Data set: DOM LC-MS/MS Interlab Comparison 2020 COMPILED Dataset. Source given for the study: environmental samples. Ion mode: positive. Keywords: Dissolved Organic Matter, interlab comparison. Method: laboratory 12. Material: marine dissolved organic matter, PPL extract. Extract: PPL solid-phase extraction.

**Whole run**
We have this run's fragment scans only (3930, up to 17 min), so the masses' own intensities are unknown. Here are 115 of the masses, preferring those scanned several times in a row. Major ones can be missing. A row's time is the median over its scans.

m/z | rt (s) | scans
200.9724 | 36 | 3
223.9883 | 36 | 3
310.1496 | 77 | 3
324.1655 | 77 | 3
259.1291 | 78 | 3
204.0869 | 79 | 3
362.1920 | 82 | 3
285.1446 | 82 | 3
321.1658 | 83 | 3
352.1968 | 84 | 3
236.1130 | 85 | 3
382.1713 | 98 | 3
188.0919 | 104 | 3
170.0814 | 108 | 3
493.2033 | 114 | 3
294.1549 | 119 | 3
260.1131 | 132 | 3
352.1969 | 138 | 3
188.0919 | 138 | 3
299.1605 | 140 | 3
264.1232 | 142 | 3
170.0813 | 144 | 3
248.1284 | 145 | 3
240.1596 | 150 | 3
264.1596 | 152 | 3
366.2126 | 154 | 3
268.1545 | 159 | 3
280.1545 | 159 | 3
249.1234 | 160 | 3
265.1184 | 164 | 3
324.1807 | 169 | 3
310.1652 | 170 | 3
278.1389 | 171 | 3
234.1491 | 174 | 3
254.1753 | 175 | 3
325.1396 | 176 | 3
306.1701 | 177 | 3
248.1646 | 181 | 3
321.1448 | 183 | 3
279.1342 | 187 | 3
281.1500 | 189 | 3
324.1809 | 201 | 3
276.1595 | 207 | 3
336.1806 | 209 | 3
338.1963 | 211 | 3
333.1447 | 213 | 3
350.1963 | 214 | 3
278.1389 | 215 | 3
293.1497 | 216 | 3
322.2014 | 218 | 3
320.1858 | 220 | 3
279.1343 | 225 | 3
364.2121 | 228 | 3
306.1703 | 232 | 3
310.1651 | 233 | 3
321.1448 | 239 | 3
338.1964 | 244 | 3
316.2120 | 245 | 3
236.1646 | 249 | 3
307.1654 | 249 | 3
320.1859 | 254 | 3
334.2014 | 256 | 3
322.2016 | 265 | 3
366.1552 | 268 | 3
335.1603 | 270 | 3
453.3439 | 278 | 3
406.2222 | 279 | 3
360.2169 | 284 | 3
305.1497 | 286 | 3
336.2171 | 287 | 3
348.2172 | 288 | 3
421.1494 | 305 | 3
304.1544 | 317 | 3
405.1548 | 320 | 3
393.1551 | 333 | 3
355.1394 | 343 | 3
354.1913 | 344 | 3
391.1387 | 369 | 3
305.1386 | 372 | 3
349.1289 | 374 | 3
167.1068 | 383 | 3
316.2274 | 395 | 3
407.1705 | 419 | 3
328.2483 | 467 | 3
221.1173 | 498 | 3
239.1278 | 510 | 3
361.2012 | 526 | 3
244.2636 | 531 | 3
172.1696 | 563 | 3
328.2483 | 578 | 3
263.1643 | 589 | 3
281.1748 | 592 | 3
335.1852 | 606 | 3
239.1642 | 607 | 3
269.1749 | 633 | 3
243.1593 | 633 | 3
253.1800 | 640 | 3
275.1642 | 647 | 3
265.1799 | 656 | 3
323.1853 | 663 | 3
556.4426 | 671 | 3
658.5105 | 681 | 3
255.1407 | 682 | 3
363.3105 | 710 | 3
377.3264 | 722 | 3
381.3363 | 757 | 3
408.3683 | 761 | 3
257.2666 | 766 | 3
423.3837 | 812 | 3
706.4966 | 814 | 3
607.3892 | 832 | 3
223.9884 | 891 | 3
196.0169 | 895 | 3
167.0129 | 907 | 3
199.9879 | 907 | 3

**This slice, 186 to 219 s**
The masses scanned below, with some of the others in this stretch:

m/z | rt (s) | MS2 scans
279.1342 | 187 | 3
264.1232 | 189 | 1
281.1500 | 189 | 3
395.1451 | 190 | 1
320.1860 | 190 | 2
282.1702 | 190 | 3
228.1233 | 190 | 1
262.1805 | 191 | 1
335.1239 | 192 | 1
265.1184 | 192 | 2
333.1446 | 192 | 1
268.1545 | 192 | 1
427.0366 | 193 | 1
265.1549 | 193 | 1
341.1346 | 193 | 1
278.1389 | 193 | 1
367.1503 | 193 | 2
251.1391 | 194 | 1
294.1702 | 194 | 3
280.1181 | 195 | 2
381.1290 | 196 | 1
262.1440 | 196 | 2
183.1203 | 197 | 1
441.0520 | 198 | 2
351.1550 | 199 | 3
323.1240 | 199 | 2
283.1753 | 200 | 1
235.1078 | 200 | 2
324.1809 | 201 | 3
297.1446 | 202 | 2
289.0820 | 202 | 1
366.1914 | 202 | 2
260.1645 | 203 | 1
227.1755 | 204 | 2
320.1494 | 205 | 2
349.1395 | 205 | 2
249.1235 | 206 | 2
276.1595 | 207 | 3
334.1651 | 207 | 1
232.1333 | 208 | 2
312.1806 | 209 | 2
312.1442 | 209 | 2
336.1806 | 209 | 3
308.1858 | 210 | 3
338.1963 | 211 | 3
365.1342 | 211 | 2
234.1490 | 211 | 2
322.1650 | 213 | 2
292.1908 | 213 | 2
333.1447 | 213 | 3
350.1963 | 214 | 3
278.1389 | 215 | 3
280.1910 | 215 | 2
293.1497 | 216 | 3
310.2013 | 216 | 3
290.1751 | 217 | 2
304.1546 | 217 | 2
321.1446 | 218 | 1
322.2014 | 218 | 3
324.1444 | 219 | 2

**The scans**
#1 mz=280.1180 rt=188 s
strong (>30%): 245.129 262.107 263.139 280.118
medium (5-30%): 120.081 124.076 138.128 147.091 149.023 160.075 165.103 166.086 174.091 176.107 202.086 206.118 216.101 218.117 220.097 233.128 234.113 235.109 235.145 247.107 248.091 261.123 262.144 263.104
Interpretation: Best ion formula, uncertain: C14H18NO5+. This scan alone may not settle the call.

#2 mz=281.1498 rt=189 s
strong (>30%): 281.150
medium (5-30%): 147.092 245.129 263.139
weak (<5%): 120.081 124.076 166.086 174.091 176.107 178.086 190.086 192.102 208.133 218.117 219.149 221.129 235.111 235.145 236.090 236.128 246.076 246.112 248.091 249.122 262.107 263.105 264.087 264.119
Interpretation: Ion formula C14H21N2O4+; adduct and structure open.

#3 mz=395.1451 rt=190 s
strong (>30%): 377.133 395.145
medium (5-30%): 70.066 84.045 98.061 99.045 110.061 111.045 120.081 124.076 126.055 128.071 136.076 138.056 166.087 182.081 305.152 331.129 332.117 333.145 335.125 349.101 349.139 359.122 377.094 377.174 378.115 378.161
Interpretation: Best ion formula, uncertain: C18H23N2O8+. This scan alone may not settle the call. Estimated probability 0.76.
Peak formulas, by exact mass:
  395.145: C18H23N2O8+ precursor
  335.125: C16H19N2O6+
  333.145: C17H21N2O5+
  182.081: C9H12NO3+
  166.087: C9H12NO2+
  138.056: C7H8NO2+
  136.076: C8H10NO+
  128.071: C6H10NO2+
  126.055: C6H8NO2+
  124.076: C7H10NO+
  120.081: C8H10N+
  111.045: C6H7O2+
  110.061: C6H8NO+
  99.045: C5H7O2+
  98.061: C5H8NO+
  84.045: C4H6NO+
  70.066: C4H8N+

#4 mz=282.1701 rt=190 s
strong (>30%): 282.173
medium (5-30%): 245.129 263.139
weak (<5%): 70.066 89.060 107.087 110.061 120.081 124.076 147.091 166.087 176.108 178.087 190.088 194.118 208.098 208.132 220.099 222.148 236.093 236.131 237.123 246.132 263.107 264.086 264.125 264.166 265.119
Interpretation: Neutral losses: C2H4O2 to 222.148. By mass alone: 124.076 C7H10NO+, 120.081 C8H10N+, 89.060 C4H9O2+. Possible markers: 120.081 (phenylalanine immonium), 89.060 (polyethylene glycol unit).

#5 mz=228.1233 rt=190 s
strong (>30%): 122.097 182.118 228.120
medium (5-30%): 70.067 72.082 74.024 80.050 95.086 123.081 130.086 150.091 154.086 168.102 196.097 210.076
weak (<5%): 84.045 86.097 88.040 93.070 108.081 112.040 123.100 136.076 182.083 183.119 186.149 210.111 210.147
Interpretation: Neutral losses: CH2O2 to 182.118. Ranked ion formulas (unconfirmed): C11H18NO4+, score 0.95. If right, neutral C11H17NO4, [M+H]+. Under C11H18NO4+: fragments: 196.097 C10H14NO3+, 182.118 C10H16NO2+, 168.102 C9H14NO2+, 154.086 C8H12NO2+, 150.091 C9H12NO+, 136.076 C8H10NO+, 130.086 C6H12NO2+, 122.097 C8H12N+, 108.081 C7H10N+, 95.086 C7H11+, 86.097 C5H12N+, 84.045 C4H6NO+, 80.050 C5H6N+, 74.024 C2H4NO2+.

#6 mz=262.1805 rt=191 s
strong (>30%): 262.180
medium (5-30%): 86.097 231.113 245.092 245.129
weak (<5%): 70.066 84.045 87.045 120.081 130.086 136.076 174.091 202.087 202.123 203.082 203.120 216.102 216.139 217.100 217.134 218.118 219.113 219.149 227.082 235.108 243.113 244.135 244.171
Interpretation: Best ion formula, uncertain: C16H24NO2+.

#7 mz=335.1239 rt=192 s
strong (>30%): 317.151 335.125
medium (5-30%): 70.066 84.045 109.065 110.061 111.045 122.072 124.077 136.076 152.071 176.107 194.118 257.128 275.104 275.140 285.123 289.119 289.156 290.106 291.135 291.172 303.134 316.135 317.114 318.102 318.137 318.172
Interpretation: Best ion formula, uncertain: C16H19N2O6+. Estimated probability 0.57.
Peak formulas, by exact mass:
  335.125: C16H19N2O6+ precursor
  317.114: C16H17N2O5+
  291.135: C15H19N2O4+
  289.119: C15H17N2O4+
  275.104: C14H15N2O4+
  194.118: C11H16NO2+
  176.107: C11H14NO+
  152.071: C8H10NO2+
  136.076: C8H10NO+
  124.077: C7H10NO+
  122.072: C8H10O+•
  111.045: C6H7O2+
  110.061: C6H8NO+
  109.065: C7H9O+
  84.045: C4H6NO+
  70.066: C4H8N+

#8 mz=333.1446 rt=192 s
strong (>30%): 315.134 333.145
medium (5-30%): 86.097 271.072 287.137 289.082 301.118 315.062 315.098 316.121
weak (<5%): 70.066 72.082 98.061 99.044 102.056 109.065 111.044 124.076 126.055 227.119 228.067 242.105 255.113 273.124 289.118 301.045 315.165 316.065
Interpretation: Best ion formula, uncertain: C17H21N2O5+. Estimated probability 0.88.
Peak formulas, by exact mass:
  333.145: C17H21N2O5+ precursor
  315.134: C17H19N2O4+
  301.118: C16H17N2O4+
  289.118: C15H17N2O4+
  289.082: C14H13N2O5+
  273.124: C15H17N2O3+
  271.072: C14H11N2O4+
  255.113: C15H15N2O2+
  228.067: C13H10NO3+
  227.119: C14H15N2O+
  126.055: C6H8NO2+
  124.076: C7H10NO+
  111.044: C6H7O2+
  109.065: C7H9O+
  102.056: C4H8NO2+
  99.044: C5H7O2+
  98.061: C5H8NO+
  86.097: C5H12N+
  72.082: C4H10N+
  70.066: C4H8N+

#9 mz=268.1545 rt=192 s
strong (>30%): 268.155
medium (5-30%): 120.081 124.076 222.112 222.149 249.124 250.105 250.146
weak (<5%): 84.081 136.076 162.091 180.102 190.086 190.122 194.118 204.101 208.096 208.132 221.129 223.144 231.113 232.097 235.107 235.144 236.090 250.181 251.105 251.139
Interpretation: Likely formula C14H21NO4 ([M+H]+, ion C14H22NO4+).

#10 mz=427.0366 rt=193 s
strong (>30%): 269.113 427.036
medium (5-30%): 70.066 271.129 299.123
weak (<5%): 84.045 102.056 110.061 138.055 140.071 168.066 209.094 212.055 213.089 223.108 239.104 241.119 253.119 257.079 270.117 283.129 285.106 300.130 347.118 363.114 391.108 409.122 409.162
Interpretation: By mass alone: 168.066 C8H10NO3+, 140.071 C7H10NO2+, 138.055 C7H8NO2+, 110.061 C6H8NO+, 102.056 C4H8NO2+.

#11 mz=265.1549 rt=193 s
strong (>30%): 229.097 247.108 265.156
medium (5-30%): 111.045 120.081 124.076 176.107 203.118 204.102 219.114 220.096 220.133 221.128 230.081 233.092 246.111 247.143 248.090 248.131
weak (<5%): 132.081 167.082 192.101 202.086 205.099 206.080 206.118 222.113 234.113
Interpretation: Ion formula C14H21N2O3+; adduct and structure open. This scan alone may not settle the call.

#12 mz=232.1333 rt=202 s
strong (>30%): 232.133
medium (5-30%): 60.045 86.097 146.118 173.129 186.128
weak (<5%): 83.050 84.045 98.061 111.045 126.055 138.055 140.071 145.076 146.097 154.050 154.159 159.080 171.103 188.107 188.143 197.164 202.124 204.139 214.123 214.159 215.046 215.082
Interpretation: Ion formula C14H18NO2+; adduct and structure open. Estimated probability 0.99.
Peak formulas, by exact mass:
  232.133: C14H18NO2+ precursor
  214.123: C14H16NO+
  204.139: C13H18NO+
  202.124: C13H16NO+
  188.143: C13H18N+
  188.107: C12H14NO+
  186.128: C13H16N+
  146.097: C10H12N+
  140.071: C7H10NO2+
  138.055: C7H8NO2+
  126.055: C6H8NO2+
  111.045: C6H7O2+
  98.061: C5H8NO+
  86.097: C5H12N+
  84.045: C4H6NO+
  83.050: C5H7O+
  60.045: C2H6NO+

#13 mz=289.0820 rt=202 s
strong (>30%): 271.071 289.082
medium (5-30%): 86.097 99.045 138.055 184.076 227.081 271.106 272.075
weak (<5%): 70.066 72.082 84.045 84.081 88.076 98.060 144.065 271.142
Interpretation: Ion formula C14H13N2O5+; adduct and structure open. Estimated probability 0.99.
Peak formulas, by exact mass:
  289.082: C14H13N2O5+ precursor
  271.071: C14H11N2O4+
  227.081: C13H11N2O2+
  184.076: C12H10NO+
  138.055: C7H8NO2+
  99.045: C5H7O2+

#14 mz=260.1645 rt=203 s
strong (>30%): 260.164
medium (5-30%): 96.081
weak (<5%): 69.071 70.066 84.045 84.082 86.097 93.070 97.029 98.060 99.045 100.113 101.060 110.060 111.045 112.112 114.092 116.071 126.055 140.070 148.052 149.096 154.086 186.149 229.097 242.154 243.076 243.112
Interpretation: Ion formula C16H22NO2+; adduct and structure open. Estimated probability 1.00.
Peak formulas, by exact mass:
  260.164: C16H22NO2+ precursor
  242.154: C16H20NO+
  154.086: C8H12NO2+
  149.096: C10H13O+
  148.052: C9H8O2+•
  140.070: C7H10NO2+
  126.055: C6H8NO2+
  116.071: C5H10NO2+
  114.092: C6H12NO+
  112.112: C7H14N+
  111.045: C6H7O2+
  110.060: C6H8NO+
  101.060: C5H9O2+
  100.113: C6H14N+
  99.045: C5H7O2+
  98.060: C5H8NO+
  97.029: C5H5O2+
  96.081: C6H10N+
  93.070: C7H9+
  86.097: C5H12N+
  84.082: C5H10N+
  84.045: C4H6NO+
  70.066: C4H8N+
  69.071: C5H9+

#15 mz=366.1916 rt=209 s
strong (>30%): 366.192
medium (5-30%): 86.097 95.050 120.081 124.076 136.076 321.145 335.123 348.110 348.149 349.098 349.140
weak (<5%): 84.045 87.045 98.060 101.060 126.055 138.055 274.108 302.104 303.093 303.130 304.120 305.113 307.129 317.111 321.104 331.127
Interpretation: Best ion formula, uncertain: C19H28NO6+.

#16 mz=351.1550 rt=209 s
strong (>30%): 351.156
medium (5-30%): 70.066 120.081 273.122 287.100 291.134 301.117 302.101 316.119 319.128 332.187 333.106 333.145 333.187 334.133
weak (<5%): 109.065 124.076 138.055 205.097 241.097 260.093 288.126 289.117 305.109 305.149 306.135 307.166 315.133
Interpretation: Ion formula C17H23N2O6+; adduct and structure open. This scan alone may not settle the call. Estimated probability 0.91.
Chance of each structure for C17H22N2O6 [M+H]+:
  NC1C2C(CC(=O)O)OCC=C3CN4CCC1(C(=O)C(=O)O)C4CC32 0.24
  COCCNC(=O)c1c(-c2ccc(OC)c(OC)c2)noc1C(C)O 0.07
  none of these 0.69
Peak formulas, by exact mass:
  351.156: C17H23N2O6+ precursor
  333.145: C17H21N2O5+
  316.119: C17H18NO5+
  307.166: C16H23N2O4+
  306.135: C16H20NO5+
  291.134: C15H19N2O4+
  273.122: C12H19NO6+•
  260.093: C14H14NO4+
  241.097: C14H13N2O2+
  205.097: C11H13N2O2+
  138.055: C7H8NO2+
  124.076: C7H10NO+
  120.081: C8H10N+
  109.065: C7H9O+
  70.066: C4H8N+

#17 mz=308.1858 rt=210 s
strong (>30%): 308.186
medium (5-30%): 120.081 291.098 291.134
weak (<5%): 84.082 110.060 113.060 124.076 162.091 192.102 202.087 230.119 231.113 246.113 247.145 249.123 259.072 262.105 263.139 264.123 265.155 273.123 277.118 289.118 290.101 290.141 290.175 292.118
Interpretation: Ion formula C17H26NO4+; adduct and structure open. This scan alone may not settle the call.

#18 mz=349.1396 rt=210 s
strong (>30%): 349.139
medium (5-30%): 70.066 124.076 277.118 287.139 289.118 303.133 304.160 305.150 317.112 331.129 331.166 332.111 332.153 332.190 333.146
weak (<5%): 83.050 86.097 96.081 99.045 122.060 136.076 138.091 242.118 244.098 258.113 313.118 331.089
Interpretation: Ion formula C17H21N2O6+; adduct and structure open. This scan alone may not settle the call. Estimated probability 0.95.
Peak formulas, by exact mass:
  349.139: C17H21N2O6+ precursor
  313.118: C17H17N2O4+
  305.150: C16H21N2O4+
  287.139: C16H19N2O3+
  277.118: C14H17N2O4+
  258.113: C15H16NO3+
  244.098: C14H14NO3+
  242.118: C15H16NO2+
  138.091: C8H12NO+
  136.076: C8H10NO+
  124.076: C7H10NO+
  122.060: C7H8NO+
  99.045: C5H7O2+
  96.081: C6H10N+
  86.097: C5H12N+
  83.050: C5H7O+
  70.066: C4H8N+

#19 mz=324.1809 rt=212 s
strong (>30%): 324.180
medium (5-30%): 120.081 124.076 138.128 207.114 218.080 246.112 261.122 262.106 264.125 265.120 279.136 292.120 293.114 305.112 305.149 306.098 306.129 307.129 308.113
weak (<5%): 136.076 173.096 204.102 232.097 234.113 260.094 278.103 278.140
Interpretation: Best ion formula, uncertain: C17H26NO5+.

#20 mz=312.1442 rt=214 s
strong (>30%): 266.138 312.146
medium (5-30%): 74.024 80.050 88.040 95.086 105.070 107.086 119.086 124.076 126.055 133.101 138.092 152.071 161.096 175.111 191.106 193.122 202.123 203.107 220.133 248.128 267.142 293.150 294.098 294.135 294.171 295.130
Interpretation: Likely formula C15H21NO6 ([M+H]+, ion C15H22NO6+). Estimated probability 0.97.
Chance of each structure for C15H21NO6 [M+H]+:
  Domoic acid, CC(=CC=CC(C)C(=O)O)C1CNC(C(=O)O)C1CC(=O)O 0.11
  none of these 0.89
Peak formulas, by exact mass:
  312.146: C15H22NO6+ precursor
  294.135: C15H20NO5+
  248.128: C14H18NO3+
  220.133: C13H18NO2+
  203.107: C13H15O2+
  202.123: C13H16NO+
  193.122: C12H17O2+
  175.111: C12H15O+
  161.096: C11H13O+
  152.071: C8H10NO2+
  138.092: C8H12NO+
  126.055: C6H8NO2+
  124.076: C7H10NO+
  119.086: C9H11+
  107.086: C8H11+
  105.070: C8H9+
  95.086: C7H11+
  88.040: C3H6NO2+
  80.050: C5H6N+
  74.024: C2H4NO2+

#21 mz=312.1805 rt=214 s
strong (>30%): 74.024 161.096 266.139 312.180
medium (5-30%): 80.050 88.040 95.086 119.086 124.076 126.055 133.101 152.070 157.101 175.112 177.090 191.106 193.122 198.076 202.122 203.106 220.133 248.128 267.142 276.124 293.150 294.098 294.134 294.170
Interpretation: Ion formula C16H26NO5+; adduct and structure open. Estimated probability 0.99.
Peak formulas, by exact mass:
  312.180: C16H26NO5+ precursor
  294.170: C16H24NO4+
  220.133: C13H18NO2+
  202.122: C13H16NO+
  198.076: C9H12NO4+
  193.122: C12H17O2+
  191.106: C12H15O2+
  175.112: C12H15O+
  161.096: C11H13O+
  157.101: C12H13+
  152.070: C8H10NO2+
  126.055: C6H8NO2+
  124.076: C7H10NO+
  119.086: C9H11+
  95.086: C7H11+
  88.040: C3H6NO2+
  80.050: C5H6N+
  74.024: C2H4NO2+

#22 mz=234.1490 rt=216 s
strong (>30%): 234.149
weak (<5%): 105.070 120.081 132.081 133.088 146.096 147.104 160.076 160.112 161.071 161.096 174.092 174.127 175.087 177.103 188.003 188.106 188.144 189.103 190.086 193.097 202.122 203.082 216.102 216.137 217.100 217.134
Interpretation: Ion formula C14H20NO2+; adduct and structure open. Estimated probability 0.99.
Peak formulas, by exact mass:
  234.149: C14H20NO2+ precursor
  202.122: C13H16NO+
  190.086: C11H12NO2+
  188.144: C13H18N+
  174.127: C12H16N+
  174.092: C11H12NO+
  161.096: C11H13O+
  160.112: C11H14N+
  160.076: C10H10NO+
  147.104: C10H13N+•
  146.096: C10H12N+
  132.081: C9H10N+
  120.081: C8H10N+
  105.070: C8H9+

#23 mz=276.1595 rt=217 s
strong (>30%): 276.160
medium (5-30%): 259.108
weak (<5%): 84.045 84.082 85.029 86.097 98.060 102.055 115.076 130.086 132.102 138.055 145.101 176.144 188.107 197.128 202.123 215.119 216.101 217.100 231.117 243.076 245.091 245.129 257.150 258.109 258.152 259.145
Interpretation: Likely formula C16H21NO3 ([M+H]+, ion C16H22NO3+). This scan alone may not settle the call. Estimated probability 0.74.
Peak formulas, by exact mass:
  276.160: C16H22NO3+ precursor
  202.123: C13H16NO+
  188.107: C12H14NO+
  176.144: C12H18N+
  145.101: C11H13+
  138.055: C7H8NO2+
  132.102: C6H14NO2+
  130.086: C6H12NO2+
  115.076: C6H11O2+
  102.055: C4H8NO2+
  98.060: C5H8NO+
  86.097: C5H12N+
  85.029: C4H5O2+
  84.082: C5H10N+
  84.045: C4H6NO+

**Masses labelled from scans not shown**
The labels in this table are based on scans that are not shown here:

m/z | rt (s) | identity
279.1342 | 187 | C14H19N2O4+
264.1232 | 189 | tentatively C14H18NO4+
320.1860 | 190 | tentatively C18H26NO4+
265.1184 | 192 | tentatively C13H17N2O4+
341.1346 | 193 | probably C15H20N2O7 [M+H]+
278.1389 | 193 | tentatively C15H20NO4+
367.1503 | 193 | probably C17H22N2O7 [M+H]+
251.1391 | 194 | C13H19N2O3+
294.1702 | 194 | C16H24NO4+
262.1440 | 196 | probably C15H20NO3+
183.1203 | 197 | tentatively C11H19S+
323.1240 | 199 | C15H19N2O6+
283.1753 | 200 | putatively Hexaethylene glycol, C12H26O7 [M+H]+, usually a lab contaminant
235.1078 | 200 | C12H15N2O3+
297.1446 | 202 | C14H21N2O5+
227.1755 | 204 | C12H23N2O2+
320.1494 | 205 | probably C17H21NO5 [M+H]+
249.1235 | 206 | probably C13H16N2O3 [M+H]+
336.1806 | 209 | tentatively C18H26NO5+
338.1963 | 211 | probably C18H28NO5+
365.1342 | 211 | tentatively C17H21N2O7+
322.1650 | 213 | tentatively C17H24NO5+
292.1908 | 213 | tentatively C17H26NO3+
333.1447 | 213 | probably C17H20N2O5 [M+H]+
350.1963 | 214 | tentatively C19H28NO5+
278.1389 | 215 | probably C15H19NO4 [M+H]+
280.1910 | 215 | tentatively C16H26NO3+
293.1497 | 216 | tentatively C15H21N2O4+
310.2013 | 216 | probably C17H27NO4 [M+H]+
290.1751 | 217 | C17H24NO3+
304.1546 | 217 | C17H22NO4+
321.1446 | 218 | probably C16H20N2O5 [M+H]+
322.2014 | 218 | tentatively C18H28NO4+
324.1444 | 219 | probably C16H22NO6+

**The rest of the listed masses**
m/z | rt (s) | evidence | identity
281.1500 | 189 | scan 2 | probably C14H21N2O4+
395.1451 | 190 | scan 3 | tentatively C18H23N2O8+
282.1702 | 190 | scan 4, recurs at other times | unknown (perhaps background, or a peak's tail)
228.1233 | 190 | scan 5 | unknown
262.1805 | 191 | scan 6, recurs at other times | tentatively C16H24NO2+ (perhaps background, or a peak's tail)
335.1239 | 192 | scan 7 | tentatively C16H19N2O6+
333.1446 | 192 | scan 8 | tentatively C17H21N2O5+
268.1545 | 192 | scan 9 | probably C14H21NO4 [M+H]+
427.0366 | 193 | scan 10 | unknown
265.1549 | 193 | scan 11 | probably C14H21N2O3+
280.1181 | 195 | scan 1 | tentatively C14H18NO5+
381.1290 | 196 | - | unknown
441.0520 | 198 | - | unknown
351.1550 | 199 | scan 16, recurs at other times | probably C17H23N2O6+ (perhaps background, or a peak's tail)
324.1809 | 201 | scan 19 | tentatively C17H26NO5+
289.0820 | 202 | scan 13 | C14H13N2O5+
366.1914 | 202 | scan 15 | tentatively C19H28NO6+
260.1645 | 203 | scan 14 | C16H22NO2+
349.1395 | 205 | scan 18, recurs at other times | probably C17H21N2O6+ (perhaps background, or a peak's tail)
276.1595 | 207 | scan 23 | probably C16H21NO3 [M+H]+
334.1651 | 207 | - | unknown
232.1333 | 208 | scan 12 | C14H18NO2+
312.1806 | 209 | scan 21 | C16H26NO5+
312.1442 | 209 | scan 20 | probably C15H21NO6 [M+H]+
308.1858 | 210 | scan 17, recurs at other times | probably C17H26NO4+ (perhaps background, or a peak's tail)
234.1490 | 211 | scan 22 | C14H20NO2+